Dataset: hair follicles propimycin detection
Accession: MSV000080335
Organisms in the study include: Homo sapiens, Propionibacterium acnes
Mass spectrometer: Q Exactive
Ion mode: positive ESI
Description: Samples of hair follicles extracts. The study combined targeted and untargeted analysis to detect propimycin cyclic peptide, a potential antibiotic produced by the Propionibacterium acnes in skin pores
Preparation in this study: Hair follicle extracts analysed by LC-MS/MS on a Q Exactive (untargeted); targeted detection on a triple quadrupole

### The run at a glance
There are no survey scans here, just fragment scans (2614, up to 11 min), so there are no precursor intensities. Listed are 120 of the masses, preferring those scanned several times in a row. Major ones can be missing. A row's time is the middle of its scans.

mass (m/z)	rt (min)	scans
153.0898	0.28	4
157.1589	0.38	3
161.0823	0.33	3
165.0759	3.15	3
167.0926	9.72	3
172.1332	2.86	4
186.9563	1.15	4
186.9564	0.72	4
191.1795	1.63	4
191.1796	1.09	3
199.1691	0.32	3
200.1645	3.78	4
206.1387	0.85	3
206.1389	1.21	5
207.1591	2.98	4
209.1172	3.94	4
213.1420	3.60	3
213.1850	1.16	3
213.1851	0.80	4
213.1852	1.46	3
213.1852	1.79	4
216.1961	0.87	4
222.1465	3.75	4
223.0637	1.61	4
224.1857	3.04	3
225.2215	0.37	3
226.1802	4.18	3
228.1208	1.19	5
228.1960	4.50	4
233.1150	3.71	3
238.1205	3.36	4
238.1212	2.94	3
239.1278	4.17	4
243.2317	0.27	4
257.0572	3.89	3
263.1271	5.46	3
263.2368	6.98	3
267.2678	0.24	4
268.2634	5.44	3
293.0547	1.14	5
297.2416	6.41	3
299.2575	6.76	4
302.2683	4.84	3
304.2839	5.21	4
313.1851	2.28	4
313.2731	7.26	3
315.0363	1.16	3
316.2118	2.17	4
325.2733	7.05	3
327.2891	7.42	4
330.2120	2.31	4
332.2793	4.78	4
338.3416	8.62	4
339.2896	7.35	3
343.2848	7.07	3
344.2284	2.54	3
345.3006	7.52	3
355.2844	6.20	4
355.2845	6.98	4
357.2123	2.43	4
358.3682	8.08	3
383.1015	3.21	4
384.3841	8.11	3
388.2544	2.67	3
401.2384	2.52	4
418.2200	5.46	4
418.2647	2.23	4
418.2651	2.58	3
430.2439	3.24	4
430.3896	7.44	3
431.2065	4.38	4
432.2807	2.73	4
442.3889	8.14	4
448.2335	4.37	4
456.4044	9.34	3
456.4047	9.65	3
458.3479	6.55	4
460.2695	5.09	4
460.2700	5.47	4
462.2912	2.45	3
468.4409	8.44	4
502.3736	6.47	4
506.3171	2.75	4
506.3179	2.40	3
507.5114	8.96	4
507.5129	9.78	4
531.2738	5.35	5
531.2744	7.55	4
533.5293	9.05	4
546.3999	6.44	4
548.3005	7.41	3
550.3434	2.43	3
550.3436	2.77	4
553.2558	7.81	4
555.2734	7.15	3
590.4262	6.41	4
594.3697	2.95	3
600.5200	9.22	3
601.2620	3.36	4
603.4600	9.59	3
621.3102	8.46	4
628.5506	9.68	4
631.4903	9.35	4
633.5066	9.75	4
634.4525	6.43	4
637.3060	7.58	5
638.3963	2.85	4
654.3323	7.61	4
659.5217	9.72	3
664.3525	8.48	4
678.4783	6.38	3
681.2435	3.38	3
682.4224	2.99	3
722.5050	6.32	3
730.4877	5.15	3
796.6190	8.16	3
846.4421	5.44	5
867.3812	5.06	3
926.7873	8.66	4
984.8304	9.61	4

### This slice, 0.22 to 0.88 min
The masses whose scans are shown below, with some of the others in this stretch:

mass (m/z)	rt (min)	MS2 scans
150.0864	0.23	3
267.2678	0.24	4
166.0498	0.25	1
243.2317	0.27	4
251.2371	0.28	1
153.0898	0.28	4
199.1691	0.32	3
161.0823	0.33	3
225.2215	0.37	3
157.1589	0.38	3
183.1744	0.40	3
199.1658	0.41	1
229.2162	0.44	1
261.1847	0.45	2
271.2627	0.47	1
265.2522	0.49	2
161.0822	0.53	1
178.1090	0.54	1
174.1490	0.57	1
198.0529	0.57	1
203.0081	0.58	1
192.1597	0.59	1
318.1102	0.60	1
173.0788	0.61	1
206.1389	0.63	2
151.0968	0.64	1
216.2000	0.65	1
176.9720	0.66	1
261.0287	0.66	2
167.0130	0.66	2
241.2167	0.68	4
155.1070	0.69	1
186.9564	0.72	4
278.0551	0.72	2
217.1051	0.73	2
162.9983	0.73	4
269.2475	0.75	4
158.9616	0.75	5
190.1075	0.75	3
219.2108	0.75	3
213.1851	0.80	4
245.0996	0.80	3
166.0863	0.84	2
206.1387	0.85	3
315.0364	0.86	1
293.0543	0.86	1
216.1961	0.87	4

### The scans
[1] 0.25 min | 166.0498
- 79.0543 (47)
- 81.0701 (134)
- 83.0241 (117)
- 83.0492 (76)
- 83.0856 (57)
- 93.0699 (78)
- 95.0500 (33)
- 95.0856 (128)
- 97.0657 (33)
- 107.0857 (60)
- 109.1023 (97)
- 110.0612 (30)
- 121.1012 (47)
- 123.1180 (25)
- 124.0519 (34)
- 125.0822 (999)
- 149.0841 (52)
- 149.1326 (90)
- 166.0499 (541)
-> Tentative composition C8H8NO3+. Some main peaks are unassigned, so the spectrum may be mixed.

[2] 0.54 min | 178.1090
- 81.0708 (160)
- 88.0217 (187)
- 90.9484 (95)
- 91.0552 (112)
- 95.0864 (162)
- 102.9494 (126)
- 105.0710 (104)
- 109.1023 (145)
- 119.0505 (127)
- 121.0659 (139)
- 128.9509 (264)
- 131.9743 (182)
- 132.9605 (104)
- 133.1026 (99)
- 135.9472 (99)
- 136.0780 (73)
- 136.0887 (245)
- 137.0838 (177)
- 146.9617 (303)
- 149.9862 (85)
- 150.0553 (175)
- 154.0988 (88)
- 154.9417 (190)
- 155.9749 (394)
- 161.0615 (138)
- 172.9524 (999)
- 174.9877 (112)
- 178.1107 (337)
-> The ion is C8H12N5+. A better scan would help confirm this. Some main peaks are unassigned, so the spectrum may be mixed.

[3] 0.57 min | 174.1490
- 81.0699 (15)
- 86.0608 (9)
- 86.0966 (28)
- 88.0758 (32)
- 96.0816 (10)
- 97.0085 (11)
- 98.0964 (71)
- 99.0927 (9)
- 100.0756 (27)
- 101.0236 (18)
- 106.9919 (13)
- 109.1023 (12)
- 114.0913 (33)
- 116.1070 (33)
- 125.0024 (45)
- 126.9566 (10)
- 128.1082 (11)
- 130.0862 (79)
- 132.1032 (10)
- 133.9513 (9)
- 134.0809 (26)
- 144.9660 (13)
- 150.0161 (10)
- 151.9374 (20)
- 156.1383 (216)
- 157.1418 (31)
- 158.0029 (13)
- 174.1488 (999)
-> C9H20NO2+; most likely C9H19NO2 as [M+H]+. No structure assigned. (p = 0.76).
Peak formulas, by exact mass: 81.0699 C6H9+; 86.0608 C4H8NO+ loss of C5H12O; 86.0966 C5H12N+ loss of C4H8O2; 88.0758 C4H10NO+ loss of C5H10O; 96.0816 C6H10N+; 98.0964 C6H12N+ loss of C3H8O2; 100.0756 C5H10NO+ loss of C4H10O; 114.0913 C6H12NO+ loss of C3H8O; 116.1070 C6H14NO+ loss of C3H6O; 130.0862 C6H12NO2+ loss of C3H8; 156.1383 C9H18NO+ loss of H2O; 174.1488 C9H20NO2+ (precursor)

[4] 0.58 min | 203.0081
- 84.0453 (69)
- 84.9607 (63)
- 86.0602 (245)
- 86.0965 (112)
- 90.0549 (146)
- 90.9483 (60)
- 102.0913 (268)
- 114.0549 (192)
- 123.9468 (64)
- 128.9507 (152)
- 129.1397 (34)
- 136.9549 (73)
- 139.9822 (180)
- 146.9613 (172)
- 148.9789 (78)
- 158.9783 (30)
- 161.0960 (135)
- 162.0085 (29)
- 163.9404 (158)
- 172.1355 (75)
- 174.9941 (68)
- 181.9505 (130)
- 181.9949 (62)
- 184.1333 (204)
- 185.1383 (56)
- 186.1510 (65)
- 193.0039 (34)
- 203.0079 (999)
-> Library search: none. No formula scored well.

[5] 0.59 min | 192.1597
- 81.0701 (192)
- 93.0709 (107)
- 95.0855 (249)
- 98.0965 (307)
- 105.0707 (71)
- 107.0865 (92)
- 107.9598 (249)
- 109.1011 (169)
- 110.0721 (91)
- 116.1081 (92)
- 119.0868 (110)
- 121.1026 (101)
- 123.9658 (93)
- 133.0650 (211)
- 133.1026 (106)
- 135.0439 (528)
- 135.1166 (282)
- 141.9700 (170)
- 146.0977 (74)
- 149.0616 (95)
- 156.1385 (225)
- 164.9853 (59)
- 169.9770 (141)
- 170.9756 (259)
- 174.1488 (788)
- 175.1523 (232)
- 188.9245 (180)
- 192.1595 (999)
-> Tentatively Triisopropanolamine, CC(O)CN(CC(C)O)CC(C)O (C9H21NO3, [M+H]+).

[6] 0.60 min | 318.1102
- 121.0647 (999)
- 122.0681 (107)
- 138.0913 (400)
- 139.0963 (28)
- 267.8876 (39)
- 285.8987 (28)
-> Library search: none. No formula scored well. Fragments with one fitting formula: 138.0913 C8H12NO+, 121.0647 C8H9O+.

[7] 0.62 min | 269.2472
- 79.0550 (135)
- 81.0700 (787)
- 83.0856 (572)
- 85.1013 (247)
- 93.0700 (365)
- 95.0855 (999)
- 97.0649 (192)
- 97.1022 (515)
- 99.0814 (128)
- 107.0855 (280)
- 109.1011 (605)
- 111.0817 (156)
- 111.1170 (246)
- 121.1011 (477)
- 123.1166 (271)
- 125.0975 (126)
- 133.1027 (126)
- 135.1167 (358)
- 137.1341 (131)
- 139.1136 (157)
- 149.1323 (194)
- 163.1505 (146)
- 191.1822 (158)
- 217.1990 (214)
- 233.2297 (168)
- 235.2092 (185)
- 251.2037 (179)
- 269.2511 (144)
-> C17H33O2+; most likely C17H32O2 as [M+H]+. No structure assigned. (p = 0.80).
Peak formulas, by exact mass: 79.0550 C6H7+; 81.0700 C6H9+; 83.0856 C6H11+; 85.1013 C6H13+; 93.0700 C7H9+; 95.0855 C7H11+; 97.0649 C6H9O+; 97.1022 C7H13+; 99.0814 C6H11O+; 107.0855 C8H11+; 109.1011 C8H13+; 111.1170 C8H15+; 135.1167 C10H15+

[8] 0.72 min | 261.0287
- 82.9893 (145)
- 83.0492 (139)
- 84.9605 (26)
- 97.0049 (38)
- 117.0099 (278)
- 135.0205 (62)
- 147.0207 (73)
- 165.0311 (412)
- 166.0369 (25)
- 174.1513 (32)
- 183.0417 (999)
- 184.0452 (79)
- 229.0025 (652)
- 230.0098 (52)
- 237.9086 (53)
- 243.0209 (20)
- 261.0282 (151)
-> Reads as calcium adduct ion (CaC8H13O7+). (p = 0.67)

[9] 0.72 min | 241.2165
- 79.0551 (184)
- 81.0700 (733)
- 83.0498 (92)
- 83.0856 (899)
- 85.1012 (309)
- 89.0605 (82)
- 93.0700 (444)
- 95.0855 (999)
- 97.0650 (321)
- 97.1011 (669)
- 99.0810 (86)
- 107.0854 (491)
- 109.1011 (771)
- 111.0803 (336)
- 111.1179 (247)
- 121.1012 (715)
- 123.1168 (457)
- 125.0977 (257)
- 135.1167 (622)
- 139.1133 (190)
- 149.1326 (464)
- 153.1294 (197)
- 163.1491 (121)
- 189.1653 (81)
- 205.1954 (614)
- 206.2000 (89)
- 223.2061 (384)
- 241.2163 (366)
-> C15H29O2+; most likely C15H28O2 as [M+H]+. No structure assigned. (p = 0.86).
Peak formulas, by exact mass: 79.0551 C6H7+; 81.0700 C6H9+; 83.0498 C5H7O+; 83.0856 C6H11+; 85.1012 C6H13+; 93.0700 C7H9+; 95.0855 C7H11+; 97.0650 C6H9O+; 97.1011 C7H13+; 99.0810 C6H11O+; 107.0854 C8H11+; 109.1011 C8H13+; 111.0803 C7H11O+; 205.1954 C15H25+ loss of 2 H2O; 223.2061 C15H27O+ loss of H2O; 241.2163 C15H29O2+ (precursor)

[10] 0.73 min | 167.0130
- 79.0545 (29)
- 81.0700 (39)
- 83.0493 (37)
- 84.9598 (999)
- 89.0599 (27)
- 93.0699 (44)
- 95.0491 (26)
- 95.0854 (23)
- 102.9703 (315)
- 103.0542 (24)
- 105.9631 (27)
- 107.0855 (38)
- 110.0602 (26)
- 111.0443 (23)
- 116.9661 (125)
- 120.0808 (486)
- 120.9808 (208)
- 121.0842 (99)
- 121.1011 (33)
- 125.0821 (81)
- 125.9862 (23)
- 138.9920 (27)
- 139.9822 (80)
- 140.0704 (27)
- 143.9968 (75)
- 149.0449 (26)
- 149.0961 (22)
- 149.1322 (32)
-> Reads as calcium adduct ion (CaC5H7N2O2+). A better scan would help confirm this. (p = 0.84)

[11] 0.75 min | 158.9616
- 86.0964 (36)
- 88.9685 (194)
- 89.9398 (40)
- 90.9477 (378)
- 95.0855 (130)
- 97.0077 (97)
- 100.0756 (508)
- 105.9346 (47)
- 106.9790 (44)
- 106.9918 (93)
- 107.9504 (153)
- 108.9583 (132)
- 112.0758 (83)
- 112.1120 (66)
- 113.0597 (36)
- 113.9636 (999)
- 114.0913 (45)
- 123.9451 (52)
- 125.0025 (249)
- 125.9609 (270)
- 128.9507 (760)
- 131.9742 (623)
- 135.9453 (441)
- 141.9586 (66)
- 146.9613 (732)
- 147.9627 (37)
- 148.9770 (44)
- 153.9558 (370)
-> Reads as salt cluster ion. (p = 0.80)

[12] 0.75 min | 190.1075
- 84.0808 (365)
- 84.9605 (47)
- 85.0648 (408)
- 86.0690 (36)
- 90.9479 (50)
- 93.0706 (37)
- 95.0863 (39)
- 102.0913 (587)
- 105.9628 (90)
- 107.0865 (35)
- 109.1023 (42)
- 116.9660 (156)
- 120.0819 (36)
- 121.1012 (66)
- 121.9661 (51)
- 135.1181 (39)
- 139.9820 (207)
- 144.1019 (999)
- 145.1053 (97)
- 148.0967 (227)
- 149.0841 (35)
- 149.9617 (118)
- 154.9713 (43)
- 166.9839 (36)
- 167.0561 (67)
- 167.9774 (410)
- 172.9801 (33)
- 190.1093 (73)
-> The ion is C8H16NO4+. (p = 0.97). Likely class: Carboxylic acids and derivatives. A better scan would help confirm this.
Peak formulas, by exact mass: 84.0808 C5H10N+; 85.0648 C5H9O+; 102.0913 C5H12NO+ loss of C3H4O3; 144.1019 C7H14NO2+ loss of CH2O2; 148.0967 C6H14NO3+ loss of C2H2O; 190.1093 C8H16NO4+ (precursor)

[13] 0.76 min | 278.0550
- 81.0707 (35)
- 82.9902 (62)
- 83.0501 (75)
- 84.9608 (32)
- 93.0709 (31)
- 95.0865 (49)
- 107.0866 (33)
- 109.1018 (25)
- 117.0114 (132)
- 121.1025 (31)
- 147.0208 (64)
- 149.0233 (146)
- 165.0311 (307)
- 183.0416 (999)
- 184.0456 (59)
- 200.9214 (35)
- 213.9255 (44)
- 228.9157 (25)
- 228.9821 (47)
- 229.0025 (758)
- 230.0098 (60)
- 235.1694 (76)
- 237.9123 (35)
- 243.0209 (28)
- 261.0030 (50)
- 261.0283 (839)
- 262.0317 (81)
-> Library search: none. Candidate ion formulas, none certain: C6H18NO7P2+, score 0.64; C11H14NNaO4P+, score 0.09. Under C6H18NO7P2+: peaks explained: 261.0283 C6H15O7P2+, 229.0025 C5H11O6P2+, 165.0311 C5H10O4P+, 147.0208 C5H8O3P+, 83.0501 C5H7O+, 82.9902 H4O3P+. Neutral losses: NH3 to 261.0283.

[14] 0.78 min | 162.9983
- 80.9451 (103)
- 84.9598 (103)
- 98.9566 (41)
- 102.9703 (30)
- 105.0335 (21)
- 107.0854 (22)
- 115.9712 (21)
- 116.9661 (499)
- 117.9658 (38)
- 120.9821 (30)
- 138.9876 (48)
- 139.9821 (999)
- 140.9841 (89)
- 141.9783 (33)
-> Reads as inorganic or metal-containing ion. (p = 0.80)

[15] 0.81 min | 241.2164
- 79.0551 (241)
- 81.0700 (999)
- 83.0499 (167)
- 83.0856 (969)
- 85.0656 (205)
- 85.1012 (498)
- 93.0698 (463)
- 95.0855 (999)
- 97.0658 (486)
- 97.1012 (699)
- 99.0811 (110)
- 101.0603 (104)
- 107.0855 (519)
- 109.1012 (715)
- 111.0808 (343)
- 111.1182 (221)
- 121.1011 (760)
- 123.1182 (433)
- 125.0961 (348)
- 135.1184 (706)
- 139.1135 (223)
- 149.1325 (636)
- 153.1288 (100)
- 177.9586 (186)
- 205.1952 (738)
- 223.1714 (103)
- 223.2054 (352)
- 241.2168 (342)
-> C15H29O2+; most likely C15H28O2 as [M+H]+. No structure assigned. (p = 0.85).
Peak formulas, by exact mass: 79.0551 C6H7+; 81.0700 C6H9+; 83.0499 C5H7O+; 83.0856 C6H11+; 85.0656 C5H9O+; 85.1012 C6H13+; 93.0698 C7H9+; 95.0855 C7H11+; 97.1012 C7H13+; 99.0811 C6H11O+; 101.0603 C5H9O2+; 107.0855 C8H11+; 109.1012 C8H13+; 111.0808 C7H11O+; 125.0961 C8H13O+; 205.1952 C15H25+ loss of 2 H2O; 223.2054 C15H27O+ loss of H2O; 241.2168 C15H29O2+ (precursor)

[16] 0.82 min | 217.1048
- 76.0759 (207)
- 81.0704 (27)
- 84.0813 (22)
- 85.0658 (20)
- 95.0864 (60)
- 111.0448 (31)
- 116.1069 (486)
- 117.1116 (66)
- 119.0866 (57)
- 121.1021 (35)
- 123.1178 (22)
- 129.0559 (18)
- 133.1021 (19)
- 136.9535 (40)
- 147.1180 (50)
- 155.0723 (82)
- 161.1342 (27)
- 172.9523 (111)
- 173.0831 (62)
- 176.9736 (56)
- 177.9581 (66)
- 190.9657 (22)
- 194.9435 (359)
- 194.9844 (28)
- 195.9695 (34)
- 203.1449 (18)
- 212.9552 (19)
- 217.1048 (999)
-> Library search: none. No formula scored well. Fragments with one fitting formula: 81.0704 C6H9+, 76.0759 C3H10NO+.

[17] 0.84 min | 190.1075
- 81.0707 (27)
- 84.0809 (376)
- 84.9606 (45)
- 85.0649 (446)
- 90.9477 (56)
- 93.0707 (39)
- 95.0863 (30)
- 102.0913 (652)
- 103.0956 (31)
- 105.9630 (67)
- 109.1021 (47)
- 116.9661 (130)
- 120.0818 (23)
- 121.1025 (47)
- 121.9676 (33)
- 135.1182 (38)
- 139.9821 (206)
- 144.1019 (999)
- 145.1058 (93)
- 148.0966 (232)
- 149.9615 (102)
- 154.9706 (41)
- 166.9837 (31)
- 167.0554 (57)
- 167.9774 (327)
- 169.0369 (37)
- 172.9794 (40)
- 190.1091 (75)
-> The ion is C8H16NO4+. A better scan would help confirm this. (p = 0.93).
Peak formulas, by exact mass: 84.0809 C5H10N+; 85.0649 C5H9O+; 102.0913 C5H12NO+ loss of C3H4O3; 144.1019 C7H14NO2+ loss of CH2O2; 148.0966 C6H14NO3+ loss of C2H2O; 190.1091 C8H16NO4+ (precursor)

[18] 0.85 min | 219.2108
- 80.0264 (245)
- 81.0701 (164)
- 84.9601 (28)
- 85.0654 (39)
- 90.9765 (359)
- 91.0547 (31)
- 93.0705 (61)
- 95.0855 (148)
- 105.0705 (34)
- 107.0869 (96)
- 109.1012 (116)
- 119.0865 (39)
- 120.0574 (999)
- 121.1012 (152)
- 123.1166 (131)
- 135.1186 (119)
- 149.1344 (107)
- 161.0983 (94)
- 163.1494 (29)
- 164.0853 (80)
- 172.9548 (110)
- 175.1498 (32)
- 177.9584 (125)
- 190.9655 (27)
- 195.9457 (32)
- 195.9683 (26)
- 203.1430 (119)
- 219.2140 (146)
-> The ion is C16H27+. This ion alone may not settle the call. Some main peaks are unassigned, so the spectrum may be mixed.

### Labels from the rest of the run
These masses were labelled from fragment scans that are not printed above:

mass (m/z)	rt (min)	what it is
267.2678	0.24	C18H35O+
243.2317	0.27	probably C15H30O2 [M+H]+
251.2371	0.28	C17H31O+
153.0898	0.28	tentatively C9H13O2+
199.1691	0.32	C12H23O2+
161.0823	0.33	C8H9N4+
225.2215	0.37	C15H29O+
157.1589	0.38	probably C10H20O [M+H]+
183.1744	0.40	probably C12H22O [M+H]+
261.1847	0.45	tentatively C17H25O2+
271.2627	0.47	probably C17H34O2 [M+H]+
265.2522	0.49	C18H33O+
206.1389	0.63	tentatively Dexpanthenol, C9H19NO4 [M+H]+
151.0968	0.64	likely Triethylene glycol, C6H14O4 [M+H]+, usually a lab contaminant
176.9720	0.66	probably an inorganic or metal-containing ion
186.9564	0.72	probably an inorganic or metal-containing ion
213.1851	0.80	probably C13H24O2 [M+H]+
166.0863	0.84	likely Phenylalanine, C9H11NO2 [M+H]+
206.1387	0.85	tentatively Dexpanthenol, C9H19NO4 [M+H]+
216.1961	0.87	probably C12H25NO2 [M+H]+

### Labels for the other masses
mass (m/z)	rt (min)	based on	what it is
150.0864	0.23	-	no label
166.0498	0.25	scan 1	tentatively C8H8NO3+ (the spectrum may be mixed)
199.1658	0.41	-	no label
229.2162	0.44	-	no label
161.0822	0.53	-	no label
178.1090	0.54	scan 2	probably C8H12N5+ (the spectrum may be mixed)
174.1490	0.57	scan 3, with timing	probably [M+H-H2O]+ of the molecule that gives 192.1597 (tentatively Triisopropanolamine), usually a lab contaminant
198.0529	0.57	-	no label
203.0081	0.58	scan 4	no label
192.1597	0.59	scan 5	tentatively Triisopropanolamine, C9H21NO3 [M+H]+, usually a lab contaminant
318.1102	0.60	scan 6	no label
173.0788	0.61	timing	probably [M+Na]+ of the molecule that gives 151.0968 (likely Triethylene glycol), usually a lab contaminant
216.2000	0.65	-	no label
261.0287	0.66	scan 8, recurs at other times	probably a calcium adduct ion (perhaps background, or a peak's tail)
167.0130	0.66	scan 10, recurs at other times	probably a calcium adduct ion (perhaps background, or a peak's tail)
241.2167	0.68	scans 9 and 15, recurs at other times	probably C15H28O2 [M+H]+ (perhaps background, or a peak's tail)
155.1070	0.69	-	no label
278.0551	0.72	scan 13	no label
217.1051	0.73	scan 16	no label
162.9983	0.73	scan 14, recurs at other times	probably an inorganic or metal-containing ion (perhaps background, or a peak's tail)
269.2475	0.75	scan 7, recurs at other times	probably C17H32O2 [M+H]+ (perhaps background, or a peak's tail)
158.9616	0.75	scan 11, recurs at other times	probably a salt cluster ion (perhaps background, or a peak's tail)
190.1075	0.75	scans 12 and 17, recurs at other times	probably C8H16NO4+ (perhaps background, or a peak's tail)
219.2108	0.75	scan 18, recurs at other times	probably C16H27+ (the spectrum may be mixed) (perhaps background, or a peak's tail)
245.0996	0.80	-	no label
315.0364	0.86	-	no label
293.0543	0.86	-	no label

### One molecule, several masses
- At 0.59 min, 2 masses probably come from one molecule, tentatively Triisopropanolamine (C9H21NO3), usually a lab contaminant: 192.1597 [M+H]+ and 174.1490 [M+H-H2O]+.
- At 0.64 min, 2 masses probably come from one molecule, likely Triethylene glycol (C6H14O4), usually a lab contaminant: 151.0968 [M+H]+ and 173.0788 [M+Na]+.